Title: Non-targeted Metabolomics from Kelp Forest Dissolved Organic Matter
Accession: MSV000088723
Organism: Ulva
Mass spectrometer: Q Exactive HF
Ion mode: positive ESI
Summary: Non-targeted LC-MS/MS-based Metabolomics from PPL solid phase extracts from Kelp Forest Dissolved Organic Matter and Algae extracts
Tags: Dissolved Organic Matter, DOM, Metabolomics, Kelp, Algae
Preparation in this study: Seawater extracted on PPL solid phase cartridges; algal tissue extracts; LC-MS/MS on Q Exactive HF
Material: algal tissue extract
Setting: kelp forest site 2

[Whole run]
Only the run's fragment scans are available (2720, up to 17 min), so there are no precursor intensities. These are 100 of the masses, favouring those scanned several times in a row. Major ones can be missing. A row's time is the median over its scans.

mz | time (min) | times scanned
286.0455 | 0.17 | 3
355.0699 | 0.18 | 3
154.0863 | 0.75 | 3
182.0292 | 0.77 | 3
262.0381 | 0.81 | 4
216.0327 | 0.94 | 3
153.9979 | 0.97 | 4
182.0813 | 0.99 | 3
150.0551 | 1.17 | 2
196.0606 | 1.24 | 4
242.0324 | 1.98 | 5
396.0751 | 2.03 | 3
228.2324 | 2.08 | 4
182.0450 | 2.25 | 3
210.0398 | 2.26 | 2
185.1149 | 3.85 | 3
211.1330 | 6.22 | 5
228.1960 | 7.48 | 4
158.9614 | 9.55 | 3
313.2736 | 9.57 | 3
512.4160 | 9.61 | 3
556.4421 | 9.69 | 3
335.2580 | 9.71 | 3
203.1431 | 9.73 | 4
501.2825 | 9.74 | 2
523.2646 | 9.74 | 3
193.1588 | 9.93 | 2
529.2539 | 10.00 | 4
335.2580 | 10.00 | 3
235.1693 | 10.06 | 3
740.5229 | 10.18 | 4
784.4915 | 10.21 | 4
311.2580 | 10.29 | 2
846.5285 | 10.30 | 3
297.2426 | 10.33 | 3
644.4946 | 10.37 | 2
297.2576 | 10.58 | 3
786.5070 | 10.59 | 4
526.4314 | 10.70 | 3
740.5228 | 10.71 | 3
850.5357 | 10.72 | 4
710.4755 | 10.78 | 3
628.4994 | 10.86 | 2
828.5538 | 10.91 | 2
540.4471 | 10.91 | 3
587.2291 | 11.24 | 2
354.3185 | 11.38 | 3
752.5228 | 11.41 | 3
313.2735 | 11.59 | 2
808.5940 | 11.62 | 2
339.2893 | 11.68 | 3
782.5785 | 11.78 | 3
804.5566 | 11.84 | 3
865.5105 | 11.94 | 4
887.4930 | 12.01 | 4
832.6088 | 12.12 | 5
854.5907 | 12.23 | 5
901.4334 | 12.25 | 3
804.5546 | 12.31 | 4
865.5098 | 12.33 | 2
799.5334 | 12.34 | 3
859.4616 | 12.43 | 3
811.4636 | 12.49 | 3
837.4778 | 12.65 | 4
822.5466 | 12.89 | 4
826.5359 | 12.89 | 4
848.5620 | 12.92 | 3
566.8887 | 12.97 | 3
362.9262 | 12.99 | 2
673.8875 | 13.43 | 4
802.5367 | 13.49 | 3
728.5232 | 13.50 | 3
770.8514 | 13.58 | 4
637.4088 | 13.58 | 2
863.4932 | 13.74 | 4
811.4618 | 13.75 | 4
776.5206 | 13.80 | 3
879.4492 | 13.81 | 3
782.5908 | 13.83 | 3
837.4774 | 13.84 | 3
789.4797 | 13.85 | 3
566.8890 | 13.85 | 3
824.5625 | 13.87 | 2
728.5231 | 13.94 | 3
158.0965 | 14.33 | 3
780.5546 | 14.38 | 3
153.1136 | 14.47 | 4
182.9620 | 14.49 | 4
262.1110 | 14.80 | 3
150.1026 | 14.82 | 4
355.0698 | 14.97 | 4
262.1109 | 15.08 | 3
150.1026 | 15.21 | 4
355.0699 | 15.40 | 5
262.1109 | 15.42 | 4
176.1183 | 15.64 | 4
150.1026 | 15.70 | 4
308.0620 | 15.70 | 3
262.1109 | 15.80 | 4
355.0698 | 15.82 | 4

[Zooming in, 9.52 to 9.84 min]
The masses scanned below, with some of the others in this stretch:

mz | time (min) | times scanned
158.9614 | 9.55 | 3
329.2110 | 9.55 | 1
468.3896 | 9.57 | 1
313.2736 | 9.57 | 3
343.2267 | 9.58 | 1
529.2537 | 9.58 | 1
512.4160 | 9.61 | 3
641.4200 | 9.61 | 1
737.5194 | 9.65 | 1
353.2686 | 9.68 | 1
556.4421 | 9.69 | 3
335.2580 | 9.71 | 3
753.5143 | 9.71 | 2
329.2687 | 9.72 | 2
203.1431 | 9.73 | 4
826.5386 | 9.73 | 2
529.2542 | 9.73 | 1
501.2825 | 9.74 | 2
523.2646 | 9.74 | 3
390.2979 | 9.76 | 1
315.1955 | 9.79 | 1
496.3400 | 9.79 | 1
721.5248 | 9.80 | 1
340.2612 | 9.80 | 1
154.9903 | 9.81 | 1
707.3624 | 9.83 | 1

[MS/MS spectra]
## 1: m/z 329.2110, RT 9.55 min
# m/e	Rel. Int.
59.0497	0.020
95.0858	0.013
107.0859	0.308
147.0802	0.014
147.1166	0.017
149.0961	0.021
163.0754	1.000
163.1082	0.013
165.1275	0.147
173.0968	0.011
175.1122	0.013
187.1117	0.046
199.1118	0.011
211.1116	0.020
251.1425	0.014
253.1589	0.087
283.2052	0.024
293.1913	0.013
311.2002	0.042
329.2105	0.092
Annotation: The ion is C21H29O3+. (p = 1.00).
Assigned peaks: 329.2105 = C21H29O3+ precursor; 253.1589 = C18H21O+; 187.1117 = C13H15O+; 165.1275 = C11H17O+; 163.0754 = C10H11O2+; 107.0859 = C8H11+

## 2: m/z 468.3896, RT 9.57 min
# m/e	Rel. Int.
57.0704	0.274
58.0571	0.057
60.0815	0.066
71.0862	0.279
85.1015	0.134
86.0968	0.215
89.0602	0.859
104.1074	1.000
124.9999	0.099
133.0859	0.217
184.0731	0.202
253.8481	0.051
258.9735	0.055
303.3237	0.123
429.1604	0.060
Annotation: Ion formula probably C24H54NO7+. (p = 0.89). Likely class: Organooxygen compounds. A better scan would help confirm this.
Assigned peaks: 85.1015 = C6H13+; 71.0862 = C5H11+; 57.0704 = C4H9+

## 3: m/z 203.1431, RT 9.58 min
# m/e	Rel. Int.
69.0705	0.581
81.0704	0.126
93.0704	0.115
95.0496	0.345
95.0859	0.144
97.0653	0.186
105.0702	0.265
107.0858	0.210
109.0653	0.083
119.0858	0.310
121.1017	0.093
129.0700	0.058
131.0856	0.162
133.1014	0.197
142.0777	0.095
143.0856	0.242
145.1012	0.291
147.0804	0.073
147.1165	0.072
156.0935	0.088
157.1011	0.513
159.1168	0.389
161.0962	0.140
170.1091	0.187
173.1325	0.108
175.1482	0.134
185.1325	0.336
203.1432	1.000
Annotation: The ion is C14H19O+. (p = 1.00).
Assigned peaks: 203.1432 = C14H19O+ precursor; 185.1325 = C14H17+; 175.1482 = C13H19+; 173.1325 = C13H17+; 170.1091 = C13H14+•; 161.0962 = C11H13O+; 159.1168 = C12H15+; 157.1011 = C12H13+; 156.0935 = C12H12+•; 147.1165 = C11H15+; 147.0804 = C10H11O+; 145.1012 = C11H13+; 143.0856 = C11H11+; 142.0777 = C11H10+•; 133.1014 = C10H13+; 131.0856 = C10H11+; 129.0700 = C10H9+; 121.1017 = C9H13+; 119.0858 = C9H11+; 109.0653 = C7H9O+; 107.0858 = C8H11+; 105.0702 = C8H9+; 97.0653 = C6H9O+; 95.0859 = C7H11+; 95.0496 = C6H7O+; 93.0704 = C7H9+; 81.0704 = C6H9+; 69.0705 = C5H9+

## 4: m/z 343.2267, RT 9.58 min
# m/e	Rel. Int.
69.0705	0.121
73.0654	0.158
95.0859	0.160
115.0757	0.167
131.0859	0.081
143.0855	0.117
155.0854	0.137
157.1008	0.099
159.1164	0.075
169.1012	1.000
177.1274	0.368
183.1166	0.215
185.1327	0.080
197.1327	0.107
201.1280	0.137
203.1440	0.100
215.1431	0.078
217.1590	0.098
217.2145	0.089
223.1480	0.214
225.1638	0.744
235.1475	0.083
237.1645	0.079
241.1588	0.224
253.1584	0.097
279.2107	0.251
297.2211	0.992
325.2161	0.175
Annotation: The ion is C22H31O3+. (p = 1.00).
Assigned peaks: 241.1588 = C17H21O+; 237.1645 = C18H21+; 225.1638 = C17H21+; 223.1480 = C17H19+; 217.1590 = C15H21O+; 215.1431 = C15H19O+; 203.1440 = C14H19O+; 201.1280 = C14H17O+; 197.1327 = C15H17+; 185.1327 = C14H17+; 183.1166 = C14H15+; 177.1274 = C12H17O+; 169.1012 = C13H13+; 157.1008 = C12H13+; 155.0854 = C12H11+; 143.0855 = C11H11+; 131.0859 = C10H11+; 115.0757 = C6H11O2+; 95.0859 = C7H11+; 73.0654 = C4H9O+; 69.0705 = C5H9+

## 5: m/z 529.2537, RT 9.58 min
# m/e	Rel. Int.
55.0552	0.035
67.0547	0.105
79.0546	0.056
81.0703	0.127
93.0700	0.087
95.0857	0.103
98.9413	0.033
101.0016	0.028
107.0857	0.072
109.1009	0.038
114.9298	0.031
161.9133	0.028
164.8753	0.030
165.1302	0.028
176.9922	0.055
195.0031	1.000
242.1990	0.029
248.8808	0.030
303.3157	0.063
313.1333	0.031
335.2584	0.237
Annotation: Tentatively the lipid LPG 18:3 (C24H43O9P, [M+Na]+). (p = 0.61).
Assigned peaks: 335.2584 = C21H35O3+; 195.0031 = C3H9NaO6P+; 176.9922 = C3H7NaO5P+; 107.0857 = C8H11+; 95.0857 = C7H11+; 93.0700 = C7H9+; 81.0703 = C6H9+; 79.0546 = C6H7+; 67.0547 = C5H7+

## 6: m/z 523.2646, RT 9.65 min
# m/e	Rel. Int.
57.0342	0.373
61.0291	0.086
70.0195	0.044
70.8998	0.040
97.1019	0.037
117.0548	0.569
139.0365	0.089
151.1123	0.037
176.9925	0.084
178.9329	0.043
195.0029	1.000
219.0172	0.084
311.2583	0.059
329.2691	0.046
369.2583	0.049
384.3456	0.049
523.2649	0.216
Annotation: Ion C22H45NaO10P+, likely [M+Na]+ of C22H45O10P; structure open. (p = 0.94). Likely class: Glycerophospholipids.
Assigned peaks: 523.2649 = C22H45NaO10P+ precursor; 329.2691 = C19H37O4+; 311.2583 = C19H35O3+; 195.0029 = C3H9NaO6P+; 176.9925 = C3H7NaO5P+; 139.0365 = C5H8NaO3+; 117.0548 = C5H9O3+; 61.0291 = C2H5O2+; 57.0342 = C3H5O+

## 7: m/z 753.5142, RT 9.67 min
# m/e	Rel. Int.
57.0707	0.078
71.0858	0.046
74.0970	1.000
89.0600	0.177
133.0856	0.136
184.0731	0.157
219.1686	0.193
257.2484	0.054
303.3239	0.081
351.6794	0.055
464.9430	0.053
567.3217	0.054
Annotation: By mass alone: 89.0600 C4H9O2+, 74.0970 C4H12N+. Commonly read as 89.0600 (polyethylene glycol unit), though other structures fit.

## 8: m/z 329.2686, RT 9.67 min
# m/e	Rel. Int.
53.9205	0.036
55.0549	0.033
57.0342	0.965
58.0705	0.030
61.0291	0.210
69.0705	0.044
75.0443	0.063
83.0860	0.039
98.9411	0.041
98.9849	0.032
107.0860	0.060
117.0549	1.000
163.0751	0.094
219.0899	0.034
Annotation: Ion C19H37O4+, likely [M+H]+ of C19H36O4; structure open. (p = 0.84).
Assigned peaks: 117.0549 = C5H9O3+; 107.0860 = C8H11+; 75.0443 = C3H7O2+; 69.0705 = C5H9+; 61.0291 = C2H5O2+; 57.0342 = C3H5O+

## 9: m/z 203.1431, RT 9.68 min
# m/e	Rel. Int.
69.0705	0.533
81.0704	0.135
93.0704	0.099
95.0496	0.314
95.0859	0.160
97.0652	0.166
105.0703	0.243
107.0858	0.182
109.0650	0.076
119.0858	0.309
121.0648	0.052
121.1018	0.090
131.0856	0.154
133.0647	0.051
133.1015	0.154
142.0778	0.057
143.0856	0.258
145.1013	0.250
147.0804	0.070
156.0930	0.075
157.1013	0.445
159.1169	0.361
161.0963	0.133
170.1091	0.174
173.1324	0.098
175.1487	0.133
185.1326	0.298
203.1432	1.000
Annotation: The ion is C14H19O+. (p = 1.00).
Assigned peaks: 203.1432 = C14H19O+ precursor; 185.1326 = C14H17+; 175.1487 = C13H19+; 173.1324 = C13H17+; 170.1091 = C13H14+•; 161.0963 = C11H13O+; 159.1169 = C12H15+; 157.1013 = C12H13+; 156.0930 = C12H12+•; 147.0804 = C10H11O+; 145.1013 = C11H13+; 143.0856 = C11H11+; 142.0778 = C11H10+•; 133.1015 = C10H13+; 133.0647 = C9H9O+; 131.0856 = C10H11+; 121.1018 = C9H13+; 121.0648 = C8H9O+; 119.0858 = C9H11+; 109.0650 = C7H9O+; 107.0858 = C8H11+; 105.0703 = C8H9+; 97.0652 = C6H9O+; 95.0859 = C7H11+; 95.0496 = C6H7O+; 93.0704 = C7H9+; 81.0704 = C6H9+; 69.0705 = C5H9+

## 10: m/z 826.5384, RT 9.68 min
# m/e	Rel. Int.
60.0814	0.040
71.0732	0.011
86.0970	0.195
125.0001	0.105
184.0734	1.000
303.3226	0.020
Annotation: [M+H]+ of PC 40:10, C48H76NO8P (rule-based lipid annotation).
Assigned peaks: 184.0734 = C5H15NO4P+; 125.0001 = C2H6O4P+; 86.0970 = C5H12N+

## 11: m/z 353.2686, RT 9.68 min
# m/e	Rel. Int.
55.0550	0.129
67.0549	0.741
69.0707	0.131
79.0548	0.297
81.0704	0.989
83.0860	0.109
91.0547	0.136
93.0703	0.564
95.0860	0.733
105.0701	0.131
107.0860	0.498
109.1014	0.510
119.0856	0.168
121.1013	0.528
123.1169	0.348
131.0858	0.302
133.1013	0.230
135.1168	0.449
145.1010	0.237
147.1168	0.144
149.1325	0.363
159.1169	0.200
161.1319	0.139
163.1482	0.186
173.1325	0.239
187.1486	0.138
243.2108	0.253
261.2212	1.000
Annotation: Tentatively the lipid MG 18:3 (C21H36O4, [M+H]+). (p = 0.50).
Assigned peaks: 261.2212 = C18H29O+; 243.2108 = C18H27+; 187.1486 = C14H19+; 173.1325 = C13H17+; 163.1482 = C12H19+; 159.1169 = C12H15+; 149.1325 = C11H17+; 147.1168 = C11H15+; 145.1010 = C11H13+; 135.1168 = C10H15+; 133.1013 = C10H13+; 131.0858 = C10H11+; 123.1169 = C9H15+; 121.1013 = C9H13+; 119.0856 = C9H11+; 109.1014 = C8H13+; 107.0860 = C8H11+; 105.0701 = C8H9+; 95.0860 = C7H11+; 93.0703 = C7H9+; 91.0547 = C7H7+; 83.0860 = C6H11+; 81.0704 = C6H9+; 79.0548 = C6H7+; 69.0707 = C5H9+; 67.0549 = C5H7+; 55.0550 = C4H7+

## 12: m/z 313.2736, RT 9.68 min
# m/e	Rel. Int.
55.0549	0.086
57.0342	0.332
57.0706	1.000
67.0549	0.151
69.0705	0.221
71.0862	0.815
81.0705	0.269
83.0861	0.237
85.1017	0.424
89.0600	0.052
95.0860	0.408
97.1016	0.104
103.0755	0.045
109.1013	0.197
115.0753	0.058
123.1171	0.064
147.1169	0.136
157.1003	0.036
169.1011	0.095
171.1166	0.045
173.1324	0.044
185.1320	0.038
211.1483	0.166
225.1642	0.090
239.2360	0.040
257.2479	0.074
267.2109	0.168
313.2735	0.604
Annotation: The ion is C19H37O3+. (p = 1.00). Likely class: Glycerolipids.
Assigned peaks: 313.2735 = C19H37O3+ precursor; 257.2479 = C16H33O2+; 147.1169 = C11H15+; 123.1171 = C9H15+; 115.0753 = C6H11O2+; 109.1013 = C8H13+; 103.0755 = C5H11O2+; 97.1016 = C7H13+; 95.0860 = C7H11+; 85.1017 = C6H13+; 83.0861 = C6H11+; 81.0705 = C6H9+; 71.0862 = C5H11+; 69.0705 = C5H9+; 67.0549 = C5H7+; 57.0706 = C4H9+; 57.0342 = C3H5O+; 55.0549 = C4H7+

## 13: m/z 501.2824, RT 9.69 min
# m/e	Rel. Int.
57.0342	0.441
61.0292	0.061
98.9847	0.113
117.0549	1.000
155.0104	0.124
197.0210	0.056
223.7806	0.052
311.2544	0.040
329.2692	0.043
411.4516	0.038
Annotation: Comes out with scan 6, and together they fit one molecule, C22H45O10P, as [M+Na]+ there and [M+H]+ here. That would make the ion C22H46O10P+.
Assigned peaks: 329.2692 = C19H37O4+; 197.0210 = C5H10O6P+; 155.0104 = C3H8O5P+; 117.0549 = C5H9O3+; 98.9847 = H4O4P+; 61.0292 = C2H5O2+; 57.0342 = C3H5O+

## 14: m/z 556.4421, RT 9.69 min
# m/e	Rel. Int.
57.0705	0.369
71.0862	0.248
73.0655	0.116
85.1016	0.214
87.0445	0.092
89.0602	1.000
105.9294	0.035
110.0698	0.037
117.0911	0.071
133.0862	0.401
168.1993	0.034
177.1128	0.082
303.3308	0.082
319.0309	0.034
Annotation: [M+NH4]+ of C28H58O9; probably Octaethylene glycol monododecyl ether, CCCCCCCCCCCCOCCOCCOCCOCCOCCOCCOCCOCCO or a near isomer. (p = 0.74).
Assigned peaks: 177.1128 = C8H17O4+; 133.0862 = C6H13O3+; 117.0911 = C6H13O2+; 89.0602 = C4H9O2+; 87.0445 = C4H7O2+; 85.1016 = C6H13+; 73.0655 = C4H9O+; 71.0862 = C5H11+; 57.0705 = C4H9+

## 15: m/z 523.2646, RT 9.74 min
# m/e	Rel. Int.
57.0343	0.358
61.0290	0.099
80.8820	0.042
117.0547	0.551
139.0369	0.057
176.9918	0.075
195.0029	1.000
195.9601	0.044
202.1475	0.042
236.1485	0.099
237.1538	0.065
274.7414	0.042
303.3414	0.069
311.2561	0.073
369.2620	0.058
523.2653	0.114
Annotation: Ion C22H45NaO10P+, likely [M+Na]+ of C22H45O10P; structure open. (p = 0.93).
Assigned peaks: 523.2653 = C22H45NaO10P+ precursor; 369.2620 = C19H38NaO5+; 311.2561 = C17H36NaO3+; 195.0029 = C3H9NaO6P+; 139.0369 = C5H8NaO3+; 117.0547 = C5H9O3+; 61.0290 = C2H5O2+; 57.0343 = C3H5O+

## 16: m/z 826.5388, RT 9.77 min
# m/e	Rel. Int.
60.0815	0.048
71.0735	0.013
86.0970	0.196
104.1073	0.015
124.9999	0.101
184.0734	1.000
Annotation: Fragments are those of a phosphatidylcholine. Mass fits PC 40:10, C48H76NO8P, as [M+H]+.
Assigned peaks: 184.0734 = C5H15NO4P+; 124.9999 = C2H6O4P+; 86.0970 = C5H12N+; 60.0815 = C3H10N+

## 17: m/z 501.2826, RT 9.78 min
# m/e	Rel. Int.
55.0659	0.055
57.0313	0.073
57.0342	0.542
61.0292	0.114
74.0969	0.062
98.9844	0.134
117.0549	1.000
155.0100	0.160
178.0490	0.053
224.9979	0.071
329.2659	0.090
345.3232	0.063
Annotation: Elutes with scan 6, and together they fit one molecule, C22H45O10P, as [M+Na]+ there and [M+H]+ here. That would make the ion C22H46O10P+.
Assigned peaks: 155.0100 = C3H8O5P+; 117.0549 = C5H9O3+; 98.9844 = H4O4P+; 61.0292 = C2H5O2+; 57.0342 = C3H5O+

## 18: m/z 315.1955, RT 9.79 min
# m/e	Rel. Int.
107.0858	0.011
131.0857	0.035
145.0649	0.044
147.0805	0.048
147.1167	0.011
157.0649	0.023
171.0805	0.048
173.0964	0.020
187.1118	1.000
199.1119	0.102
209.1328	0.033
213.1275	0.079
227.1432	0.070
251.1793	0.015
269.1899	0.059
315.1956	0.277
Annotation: 1,4a-dimethyl-9-oxo-7-propan-2-yl-3,4,10,10a-tetrahydro-2H-phenanthrene-1-carboxylic acid, C20H26O3, [M+H]+, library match (level 2). SMILES CC(C)c1ccc2c(c1)C(=O)CC1C(C)(C(=O)O)CCCC21C.
Assigned peaks: 315.1956 = C20H27O3+ precursor; 251.1793 = C19H23+; 227.1432 = C16H19O+; 213.1275 = C15H17O+; 209.1328 = C16H17+; 199.1119 = C14H15O+; 187.1118 = C13H15O+; 173.0964 = C12H13O+; 171.0805 = C12H11O+; 147.0805 = C10H11O+; 145.0649 = C10H9O+; 131.0857 = C10H11+

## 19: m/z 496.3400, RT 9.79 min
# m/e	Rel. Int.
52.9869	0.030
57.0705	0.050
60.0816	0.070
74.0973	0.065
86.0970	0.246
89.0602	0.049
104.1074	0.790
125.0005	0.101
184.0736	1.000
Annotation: Level 3: LPC 16:0 | C24H50NO7P | [M+H]+.
Assigned peaks: 184.0736 = C5H15NO4P+; 125.0005 = C2H6O4P+; 104.1074 = C5H14NO+; 86.0970 = C5H12N+; 74.0973 = C4H12N+; 60.0816 = C3H10N+; 57.0705 = C4H9+

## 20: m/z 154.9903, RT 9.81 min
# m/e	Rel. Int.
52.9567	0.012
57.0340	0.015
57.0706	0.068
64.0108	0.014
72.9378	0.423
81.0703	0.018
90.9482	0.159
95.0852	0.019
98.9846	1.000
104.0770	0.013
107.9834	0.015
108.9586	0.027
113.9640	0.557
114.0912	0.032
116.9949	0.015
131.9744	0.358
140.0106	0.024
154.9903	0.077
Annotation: Likely inorganic or metal-containing ion. (p = 0.80)

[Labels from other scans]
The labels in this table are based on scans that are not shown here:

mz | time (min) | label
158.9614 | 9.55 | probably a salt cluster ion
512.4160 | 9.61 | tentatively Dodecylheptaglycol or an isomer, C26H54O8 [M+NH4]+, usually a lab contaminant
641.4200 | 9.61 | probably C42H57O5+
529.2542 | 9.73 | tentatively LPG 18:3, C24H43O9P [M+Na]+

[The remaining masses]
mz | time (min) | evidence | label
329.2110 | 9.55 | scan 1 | C21H29O3+
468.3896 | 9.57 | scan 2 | tentatively C24H54NO7+
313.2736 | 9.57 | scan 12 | C19H37O3+
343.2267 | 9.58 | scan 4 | C22H31O3+
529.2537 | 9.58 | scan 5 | tentatively LPG 18:3, C24H43O9P [M+Na]+
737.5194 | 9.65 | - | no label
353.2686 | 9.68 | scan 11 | tentatively MG 18:3, C21H36O4 [M+H]+
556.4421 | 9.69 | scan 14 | likely Octaethylene glycol monododecyl ether or an isomer, C28H58O9 [M+NH4]+, usually a lab contaminant
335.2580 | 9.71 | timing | probably [M+H-H2O]+ of the molecule that gives 353.2686 (tentatively MG 18:3)
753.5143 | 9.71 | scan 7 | no label
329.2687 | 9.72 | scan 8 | probably C19H36O4 [M+H]+
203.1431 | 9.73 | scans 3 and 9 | C14H19O+
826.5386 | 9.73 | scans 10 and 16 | PC 40:10, C48H76NO8P [M+H]+
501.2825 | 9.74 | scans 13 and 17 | probably C22H45O10P [M+H]+
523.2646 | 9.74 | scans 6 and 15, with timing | probably [M+Na]+ of the molecule that gives 501.2825 (C22H45O10P)
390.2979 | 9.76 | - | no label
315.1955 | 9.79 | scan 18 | putatively 1,4a-dimethyl-9-oxo-7-propan-2-yl-3,4,10,10a-tetrahydro-2H-phenanthrene-1-carboxylic acid, C20H26O3 [M+H]+
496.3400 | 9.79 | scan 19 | LPC 16:0, C24H50NO7P [M+H]+
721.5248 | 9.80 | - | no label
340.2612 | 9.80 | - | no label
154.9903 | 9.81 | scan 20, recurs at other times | probably an inorganic or metal-containing ion (perhaps background, or a peak's tail)
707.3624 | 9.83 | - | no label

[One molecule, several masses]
- At 9.68 min, 2 masses probably come from one molecule, tentatively MG 18:3 (C21H36O4): 353.2686 [M+H]+ and 335.2580 [M+H-H2O]+.
- At 9.74 min, 2 masses probably come from one molecule, C22H45O10P: 501.2825 [M+H]+ and 523.2646 [M+Na]+.